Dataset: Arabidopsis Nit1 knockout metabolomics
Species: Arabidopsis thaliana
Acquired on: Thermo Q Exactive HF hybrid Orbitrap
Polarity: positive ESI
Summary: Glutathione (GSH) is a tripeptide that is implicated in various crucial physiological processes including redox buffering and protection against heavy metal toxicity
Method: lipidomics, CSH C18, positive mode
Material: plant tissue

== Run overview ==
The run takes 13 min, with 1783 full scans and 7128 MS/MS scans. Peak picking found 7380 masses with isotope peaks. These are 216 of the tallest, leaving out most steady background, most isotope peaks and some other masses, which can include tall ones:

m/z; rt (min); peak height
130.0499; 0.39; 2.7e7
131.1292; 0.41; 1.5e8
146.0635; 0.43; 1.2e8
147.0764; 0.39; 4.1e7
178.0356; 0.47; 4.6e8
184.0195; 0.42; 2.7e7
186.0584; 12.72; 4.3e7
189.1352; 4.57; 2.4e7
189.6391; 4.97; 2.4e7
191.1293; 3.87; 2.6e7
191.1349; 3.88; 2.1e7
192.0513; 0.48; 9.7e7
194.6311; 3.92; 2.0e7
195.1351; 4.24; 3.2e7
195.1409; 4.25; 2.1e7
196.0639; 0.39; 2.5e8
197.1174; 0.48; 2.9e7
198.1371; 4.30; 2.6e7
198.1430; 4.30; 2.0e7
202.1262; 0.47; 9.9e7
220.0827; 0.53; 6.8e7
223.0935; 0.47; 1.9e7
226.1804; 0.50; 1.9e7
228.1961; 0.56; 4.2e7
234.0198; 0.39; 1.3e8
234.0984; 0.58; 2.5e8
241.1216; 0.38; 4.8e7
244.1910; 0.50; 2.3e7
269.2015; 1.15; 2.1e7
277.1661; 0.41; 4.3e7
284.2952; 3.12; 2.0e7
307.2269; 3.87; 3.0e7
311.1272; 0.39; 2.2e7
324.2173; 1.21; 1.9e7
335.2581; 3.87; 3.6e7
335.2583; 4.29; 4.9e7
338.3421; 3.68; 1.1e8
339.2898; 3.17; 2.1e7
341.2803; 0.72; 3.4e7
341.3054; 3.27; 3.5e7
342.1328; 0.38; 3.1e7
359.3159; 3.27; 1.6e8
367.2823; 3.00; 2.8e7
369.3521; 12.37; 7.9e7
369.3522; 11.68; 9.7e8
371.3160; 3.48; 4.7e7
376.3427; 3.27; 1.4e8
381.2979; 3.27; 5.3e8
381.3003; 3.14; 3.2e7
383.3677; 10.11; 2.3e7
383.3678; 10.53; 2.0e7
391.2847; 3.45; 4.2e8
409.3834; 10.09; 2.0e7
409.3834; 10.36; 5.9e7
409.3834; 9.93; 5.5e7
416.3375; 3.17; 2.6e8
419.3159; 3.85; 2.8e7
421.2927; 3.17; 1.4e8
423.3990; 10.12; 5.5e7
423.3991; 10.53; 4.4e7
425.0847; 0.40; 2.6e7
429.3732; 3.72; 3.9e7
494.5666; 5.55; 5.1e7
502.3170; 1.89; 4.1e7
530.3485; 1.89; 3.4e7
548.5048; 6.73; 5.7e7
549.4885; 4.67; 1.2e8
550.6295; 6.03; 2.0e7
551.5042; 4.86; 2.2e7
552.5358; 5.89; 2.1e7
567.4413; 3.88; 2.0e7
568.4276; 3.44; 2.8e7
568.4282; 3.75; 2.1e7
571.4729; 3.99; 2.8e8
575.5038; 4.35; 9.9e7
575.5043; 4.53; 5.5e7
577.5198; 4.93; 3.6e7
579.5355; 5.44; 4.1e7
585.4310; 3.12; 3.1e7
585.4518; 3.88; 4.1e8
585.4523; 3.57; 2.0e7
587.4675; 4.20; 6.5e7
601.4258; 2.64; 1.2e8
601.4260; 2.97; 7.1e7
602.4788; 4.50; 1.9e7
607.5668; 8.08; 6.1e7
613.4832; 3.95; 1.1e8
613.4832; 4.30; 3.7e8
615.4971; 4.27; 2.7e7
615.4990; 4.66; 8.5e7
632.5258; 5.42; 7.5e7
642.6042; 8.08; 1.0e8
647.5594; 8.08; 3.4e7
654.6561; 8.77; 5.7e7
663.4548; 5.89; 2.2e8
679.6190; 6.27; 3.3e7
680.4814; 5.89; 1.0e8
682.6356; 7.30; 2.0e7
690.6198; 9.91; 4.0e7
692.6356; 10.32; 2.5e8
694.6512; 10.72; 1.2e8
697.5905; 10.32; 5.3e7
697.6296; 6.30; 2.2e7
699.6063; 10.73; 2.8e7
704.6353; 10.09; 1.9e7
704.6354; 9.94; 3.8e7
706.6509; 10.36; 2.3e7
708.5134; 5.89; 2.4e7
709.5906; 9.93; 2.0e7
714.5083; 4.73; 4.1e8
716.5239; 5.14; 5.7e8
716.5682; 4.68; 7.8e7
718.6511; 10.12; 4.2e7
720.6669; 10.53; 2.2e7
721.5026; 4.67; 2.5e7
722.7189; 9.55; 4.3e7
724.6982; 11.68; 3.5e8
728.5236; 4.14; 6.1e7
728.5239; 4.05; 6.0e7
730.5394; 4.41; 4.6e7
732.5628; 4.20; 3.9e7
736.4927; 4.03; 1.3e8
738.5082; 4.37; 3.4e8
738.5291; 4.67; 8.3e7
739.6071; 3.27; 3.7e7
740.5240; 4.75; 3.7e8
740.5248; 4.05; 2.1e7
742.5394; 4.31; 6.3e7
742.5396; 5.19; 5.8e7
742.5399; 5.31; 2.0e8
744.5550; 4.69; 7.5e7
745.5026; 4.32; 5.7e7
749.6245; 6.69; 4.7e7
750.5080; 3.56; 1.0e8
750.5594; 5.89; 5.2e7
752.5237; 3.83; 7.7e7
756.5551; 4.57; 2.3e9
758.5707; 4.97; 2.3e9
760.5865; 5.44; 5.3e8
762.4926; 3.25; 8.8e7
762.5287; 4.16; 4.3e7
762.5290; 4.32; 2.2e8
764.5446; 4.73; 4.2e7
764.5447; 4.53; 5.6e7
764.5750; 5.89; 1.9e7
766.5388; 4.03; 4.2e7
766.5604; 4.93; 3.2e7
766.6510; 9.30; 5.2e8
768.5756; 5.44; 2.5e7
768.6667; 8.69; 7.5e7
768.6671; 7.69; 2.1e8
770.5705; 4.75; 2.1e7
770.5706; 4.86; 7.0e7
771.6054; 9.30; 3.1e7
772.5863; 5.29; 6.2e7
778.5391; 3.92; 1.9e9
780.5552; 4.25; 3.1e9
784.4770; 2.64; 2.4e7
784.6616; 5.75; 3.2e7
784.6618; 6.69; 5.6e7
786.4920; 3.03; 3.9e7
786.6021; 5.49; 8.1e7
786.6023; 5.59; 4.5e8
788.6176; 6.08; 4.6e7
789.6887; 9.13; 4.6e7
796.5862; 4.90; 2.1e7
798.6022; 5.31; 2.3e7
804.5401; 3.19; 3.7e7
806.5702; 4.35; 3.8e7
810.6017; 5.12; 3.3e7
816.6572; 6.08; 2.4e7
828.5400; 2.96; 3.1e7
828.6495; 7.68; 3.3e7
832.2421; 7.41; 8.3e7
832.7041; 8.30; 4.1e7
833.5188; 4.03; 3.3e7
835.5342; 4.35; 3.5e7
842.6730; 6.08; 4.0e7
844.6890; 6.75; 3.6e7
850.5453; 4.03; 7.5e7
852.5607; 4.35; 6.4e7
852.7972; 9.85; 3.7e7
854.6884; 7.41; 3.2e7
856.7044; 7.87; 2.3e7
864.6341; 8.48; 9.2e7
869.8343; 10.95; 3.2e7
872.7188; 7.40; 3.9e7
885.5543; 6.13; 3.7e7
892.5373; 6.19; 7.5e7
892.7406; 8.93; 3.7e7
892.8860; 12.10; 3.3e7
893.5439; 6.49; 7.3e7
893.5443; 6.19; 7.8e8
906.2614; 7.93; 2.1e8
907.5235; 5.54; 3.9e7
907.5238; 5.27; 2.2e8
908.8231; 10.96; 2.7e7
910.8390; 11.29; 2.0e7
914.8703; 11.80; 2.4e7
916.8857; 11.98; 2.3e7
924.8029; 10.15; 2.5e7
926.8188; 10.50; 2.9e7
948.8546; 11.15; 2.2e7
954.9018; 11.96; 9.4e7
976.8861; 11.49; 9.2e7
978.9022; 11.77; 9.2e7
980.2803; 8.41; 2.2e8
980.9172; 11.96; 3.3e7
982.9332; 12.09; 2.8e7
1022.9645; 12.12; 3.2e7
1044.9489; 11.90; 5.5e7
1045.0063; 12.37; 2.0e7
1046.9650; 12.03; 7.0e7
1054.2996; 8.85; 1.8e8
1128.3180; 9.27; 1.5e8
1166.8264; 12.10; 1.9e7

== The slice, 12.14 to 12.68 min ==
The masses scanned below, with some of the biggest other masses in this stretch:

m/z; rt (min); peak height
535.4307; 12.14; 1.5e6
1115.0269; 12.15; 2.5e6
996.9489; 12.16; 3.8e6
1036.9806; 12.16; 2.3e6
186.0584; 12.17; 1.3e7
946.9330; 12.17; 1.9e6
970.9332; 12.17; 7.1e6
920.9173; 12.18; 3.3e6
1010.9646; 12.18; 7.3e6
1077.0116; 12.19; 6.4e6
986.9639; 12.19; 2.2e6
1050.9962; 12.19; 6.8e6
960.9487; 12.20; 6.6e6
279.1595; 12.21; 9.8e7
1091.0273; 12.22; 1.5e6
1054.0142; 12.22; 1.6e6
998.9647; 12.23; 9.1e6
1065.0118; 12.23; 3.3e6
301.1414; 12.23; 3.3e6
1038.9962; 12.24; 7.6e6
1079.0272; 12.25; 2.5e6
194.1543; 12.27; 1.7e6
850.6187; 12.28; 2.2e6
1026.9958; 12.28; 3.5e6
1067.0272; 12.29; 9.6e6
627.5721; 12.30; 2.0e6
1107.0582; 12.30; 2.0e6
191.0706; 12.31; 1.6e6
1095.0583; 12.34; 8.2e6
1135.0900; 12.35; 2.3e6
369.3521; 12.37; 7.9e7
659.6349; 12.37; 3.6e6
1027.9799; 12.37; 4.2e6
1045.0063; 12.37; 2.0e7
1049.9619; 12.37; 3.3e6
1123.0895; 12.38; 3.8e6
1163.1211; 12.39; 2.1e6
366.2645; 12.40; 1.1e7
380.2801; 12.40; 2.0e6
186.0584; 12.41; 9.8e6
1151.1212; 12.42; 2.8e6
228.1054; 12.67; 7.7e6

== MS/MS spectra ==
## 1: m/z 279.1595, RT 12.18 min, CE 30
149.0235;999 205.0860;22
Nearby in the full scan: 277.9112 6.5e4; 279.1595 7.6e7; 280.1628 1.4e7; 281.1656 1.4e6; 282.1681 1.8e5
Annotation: [M+H]+ of C16H22O4; a weak lead is Dibutyl phthalate, CCCCOC(=O)c1ccccc1C(=O)OCCCC or something close to it. Estimated probability 0.61. Likely class: Benzene and substituted derivatives.
Possible structures for C16H22O4 [M+H]+ (probability): Dibutyl phthalate, CCCCOC(=O)c1ccccc1C(=O)OCCCC (0.47); Diisobutyl phthalate, CC(C)COC(=O)c1ccccc1C(=O)OCC(C)C (0.06); Octyl hydrogen phthalate, CCCCCCCCOC(=O)c1ccccc1C(=O)O (0.05); something else (0.42)
Fragment ions: 149.0235 C8H5O3+

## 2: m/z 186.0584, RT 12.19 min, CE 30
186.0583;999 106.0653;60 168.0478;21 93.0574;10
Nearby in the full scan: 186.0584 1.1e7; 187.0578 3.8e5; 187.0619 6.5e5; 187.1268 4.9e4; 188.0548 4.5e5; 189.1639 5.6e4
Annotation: Ion formula probably C8H12NO2S+. The call may need more than this one scan. Estimated probability 0.82.
Fragment ions: 186.0583 C8H12NO2S+ (precursor); 168.0478 C8H10NOS+ (loss of H2O); 106.0653 C7H8N+ (loss of CH4O2S); 93.0574 C6H7N+•

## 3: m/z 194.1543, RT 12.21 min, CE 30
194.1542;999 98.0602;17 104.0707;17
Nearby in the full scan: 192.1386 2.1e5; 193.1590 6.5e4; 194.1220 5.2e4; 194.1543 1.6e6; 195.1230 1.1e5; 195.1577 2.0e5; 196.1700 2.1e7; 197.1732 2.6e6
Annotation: Ion formula probably C12H20NO+. Estimated probability 0.78.
Fragment ions: 194.1542 C12H20NO+ (precursor); 98.0602 C5H8NO+ (loss of C7H12)

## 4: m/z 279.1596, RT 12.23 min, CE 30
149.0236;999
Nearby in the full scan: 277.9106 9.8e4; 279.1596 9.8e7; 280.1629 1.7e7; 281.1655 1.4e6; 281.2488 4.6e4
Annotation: [M+H]+ of C16H22O4; a weak lead is Dibutyl phthalate, CCCCOC(=O)c1ccccc1C(=O)OCCCC or something close to it. Estimated probability 0.63. Likely class: Benzene and substituted derivatives.
Possible structures for C16H22O4 [M+H]+ (probability): Dibutyl phthalate, CCCCOC(=O)c1ccccc1C(=O)OCCCC (0.48); Diisobutyl phthalate, CC(C)COC(=O)c1ccccc1C(=O)OCC(C)C (0.07); Octyl hydrogen phthalate, CCCCCCCCOC(=O)c1ccccc1C(=O)O (0.06); something else (0.39)
Fragment ions: 149.0236 C8H5O3+

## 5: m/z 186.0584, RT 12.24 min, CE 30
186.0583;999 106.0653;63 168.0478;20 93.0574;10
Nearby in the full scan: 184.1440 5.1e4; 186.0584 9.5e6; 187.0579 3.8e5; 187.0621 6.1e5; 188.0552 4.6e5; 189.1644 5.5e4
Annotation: Ion formula probably C8H12NO2S+. The call may need more than this one scan. Estimated probability 0.82.
Fragment ions: 186.0583 C8H12NO2S+ (precursor); 168.0478 C8H10NOS+ (loss of H2O); 106.0653 C7H8N+ (loss of CH4O2S); 93.0574 C6H7N+•

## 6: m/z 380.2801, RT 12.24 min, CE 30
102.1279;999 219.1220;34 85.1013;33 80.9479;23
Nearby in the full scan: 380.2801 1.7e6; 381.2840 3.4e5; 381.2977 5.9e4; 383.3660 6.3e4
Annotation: Ion formula probably C22H38NO4+. Estimated probability 0.82.
Fragment ions: 102.1279 C6H16N+

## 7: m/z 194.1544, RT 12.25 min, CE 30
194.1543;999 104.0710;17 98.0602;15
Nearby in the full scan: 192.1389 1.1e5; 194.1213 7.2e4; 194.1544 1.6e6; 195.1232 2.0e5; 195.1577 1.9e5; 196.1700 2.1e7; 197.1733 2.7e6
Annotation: Ion formula probably C12H20NO+.

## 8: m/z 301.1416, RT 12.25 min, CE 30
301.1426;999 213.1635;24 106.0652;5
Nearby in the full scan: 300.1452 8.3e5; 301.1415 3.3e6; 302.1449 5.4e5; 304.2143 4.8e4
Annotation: [M+Na]+ of C16H22O4; a weak lead is Dibutyl phthalate, CCCCOC(=O)c1ccccc1C(=O)OCCCC or something close to it. Estimated probability 0.58. Likely class: Benzene and substituted derivatives. This ion alone may not settle the call.

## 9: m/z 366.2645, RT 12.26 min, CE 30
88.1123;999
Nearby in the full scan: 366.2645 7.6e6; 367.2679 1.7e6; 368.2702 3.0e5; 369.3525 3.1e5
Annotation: Ion formula probably C21H36NO4+. Estimated probability 0.77.
Fragment ions: 88.1123 C5H14N+

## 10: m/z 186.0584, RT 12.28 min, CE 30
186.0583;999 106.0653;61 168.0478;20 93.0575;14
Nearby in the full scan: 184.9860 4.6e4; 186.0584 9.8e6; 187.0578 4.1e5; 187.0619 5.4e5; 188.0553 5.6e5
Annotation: Ion formula probably C8H12NO2S+. The call may need more than this one scan. Estimated probability 0.81.
Fragment ions: 186.0583 C8H12NO2S+ (precursor); 168.0478 C8H10NOS+ (loss of H2O); 106.0653 C7H8N+ (loss of CH4O2S); 93.0575 C6H7N+•

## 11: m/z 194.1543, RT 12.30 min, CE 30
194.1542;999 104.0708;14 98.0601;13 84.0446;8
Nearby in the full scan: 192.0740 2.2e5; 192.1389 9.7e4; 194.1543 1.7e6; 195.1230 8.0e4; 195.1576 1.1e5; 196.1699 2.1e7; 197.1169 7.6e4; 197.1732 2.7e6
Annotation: The ion is C12H20NO+. Estimated probability 0.95.
Fragment ions: 194.1542 C12H20NO+ (precursor); 98.0601 C5H8NO+ (loss of C7H12); 84.0446 C4H6NO+

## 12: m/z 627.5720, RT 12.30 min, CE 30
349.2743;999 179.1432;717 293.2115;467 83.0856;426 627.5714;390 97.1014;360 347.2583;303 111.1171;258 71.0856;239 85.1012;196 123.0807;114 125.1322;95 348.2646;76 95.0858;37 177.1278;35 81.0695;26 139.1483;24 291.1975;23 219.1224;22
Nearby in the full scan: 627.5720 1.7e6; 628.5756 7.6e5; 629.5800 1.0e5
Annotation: Ion formula probably C42H75O3+. Estimated probability 0.61.
Fragment ions: 627.5714 C42H75O3+ (precursor); 349.2743 C22H37O3+; 347.2583 C22H35O3+; 293.2115 C18H29O3+; 179.1432 C12H19O+; 125.1322 C9H17+; 123.0807 C8H11O+; 111.1171 C8H15+; 97.1014 C7H13+; 85.1012 C6H13+; 83.0856 C6H11+; 71.0856 C5H11+

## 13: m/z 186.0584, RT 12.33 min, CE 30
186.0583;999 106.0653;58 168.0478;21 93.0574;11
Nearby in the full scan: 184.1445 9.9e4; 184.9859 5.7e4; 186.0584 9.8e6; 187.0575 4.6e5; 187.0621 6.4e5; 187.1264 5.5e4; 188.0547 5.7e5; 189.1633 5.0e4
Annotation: Ion formula probably C8H12NO2S+. The call may need more than this one scan. Estimated probability 0.82.
Fragment ions: 186.0583 C8H12NO2S+ (precursor); 168.0478 C8H10NOS+ (loss of H2O); 106.0653 C7H8N+ (loss of CH4O2S); 93.0574 C6H7N+•

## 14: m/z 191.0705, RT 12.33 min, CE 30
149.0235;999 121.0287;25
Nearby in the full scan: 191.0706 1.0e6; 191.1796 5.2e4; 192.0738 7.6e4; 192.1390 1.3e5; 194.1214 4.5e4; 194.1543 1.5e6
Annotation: Ion formula probably C11H11O3+. Estimated probability 0.77.
Fragment ions: 149.0235 C8H5O3+ (loss of C3H6)

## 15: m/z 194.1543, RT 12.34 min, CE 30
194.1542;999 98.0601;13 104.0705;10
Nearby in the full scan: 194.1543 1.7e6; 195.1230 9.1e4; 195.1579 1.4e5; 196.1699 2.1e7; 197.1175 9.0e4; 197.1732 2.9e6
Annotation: Ion formula probably C12H20NO+. Estimated probability 0.78.
Fragment ions: 194.1542 C12H20NO+ (precursor); 98.0601 C5H8NO+ (loss of C7H12)

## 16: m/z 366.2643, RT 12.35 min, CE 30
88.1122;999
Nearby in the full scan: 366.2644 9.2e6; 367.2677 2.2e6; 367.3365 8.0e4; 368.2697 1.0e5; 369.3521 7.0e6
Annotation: Ion formula probably C21H36NO4+. Estimated probability 0.77.
Fragment ions: 88.1122 C5H14N+

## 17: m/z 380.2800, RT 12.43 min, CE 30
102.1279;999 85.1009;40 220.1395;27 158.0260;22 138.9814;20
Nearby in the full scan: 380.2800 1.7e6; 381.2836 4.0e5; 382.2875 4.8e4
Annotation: The ion is C22H38NO4+. Estimated probability 0.93.
Fragment ions: 102.1279 C6H16N+

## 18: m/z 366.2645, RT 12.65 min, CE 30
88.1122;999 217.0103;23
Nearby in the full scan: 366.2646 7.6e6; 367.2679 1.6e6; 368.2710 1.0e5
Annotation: The ion is C21H36NO4+. Estimated probability 0.92.
Fragment ions: 88.1122 C5H14N+

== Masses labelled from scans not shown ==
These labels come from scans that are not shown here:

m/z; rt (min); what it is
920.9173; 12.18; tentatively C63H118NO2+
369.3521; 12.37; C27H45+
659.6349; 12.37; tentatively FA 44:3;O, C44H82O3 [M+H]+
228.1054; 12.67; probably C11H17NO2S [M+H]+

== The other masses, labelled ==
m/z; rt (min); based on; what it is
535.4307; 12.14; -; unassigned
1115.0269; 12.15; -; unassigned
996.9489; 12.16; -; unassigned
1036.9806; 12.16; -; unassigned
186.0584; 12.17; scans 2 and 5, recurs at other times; tentatively C8H12NO2S+ (perhaps background, or a peak's tail)
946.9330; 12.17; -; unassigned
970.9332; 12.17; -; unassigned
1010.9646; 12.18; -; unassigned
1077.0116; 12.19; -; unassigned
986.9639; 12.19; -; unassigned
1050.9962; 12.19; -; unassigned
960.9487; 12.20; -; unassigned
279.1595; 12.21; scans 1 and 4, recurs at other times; tentatively Dibutyl phthalate or an isomer, C16H22O4 [M+H]+, usually a lab contaminant (perhaps background, or a peak's tail)
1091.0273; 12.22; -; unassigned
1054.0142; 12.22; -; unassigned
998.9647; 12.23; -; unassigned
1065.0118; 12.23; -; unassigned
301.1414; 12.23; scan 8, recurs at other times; tentatively Dibutyl phthalate or an isomer, C16H22O4 [M+Na]+, usually a lab contaminant (perhaps background, or a peak's tail)
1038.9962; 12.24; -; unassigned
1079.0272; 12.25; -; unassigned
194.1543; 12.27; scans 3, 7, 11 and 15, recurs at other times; tentatively C12H20NO+ (perhaps background, or a peak's tail)
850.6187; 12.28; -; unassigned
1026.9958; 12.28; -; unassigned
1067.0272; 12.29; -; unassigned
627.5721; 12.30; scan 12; tentatively C42H75O3+
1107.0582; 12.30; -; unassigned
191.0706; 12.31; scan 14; tentatively C11H11O3+
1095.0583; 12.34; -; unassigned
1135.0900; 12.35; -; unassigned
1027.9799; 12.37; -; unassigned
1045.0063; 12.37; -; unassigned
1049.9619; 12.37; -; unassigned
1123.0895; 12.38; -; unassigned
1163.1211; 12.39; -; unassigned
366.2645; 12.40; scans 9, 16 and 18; tentatively C21H36NO4+
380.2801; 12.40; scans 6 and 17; tentatively C22H38NO4+
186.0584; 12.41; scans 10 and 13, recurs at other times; tentatively C8H12NO2S+ (perhaps background, or a peak's tail)
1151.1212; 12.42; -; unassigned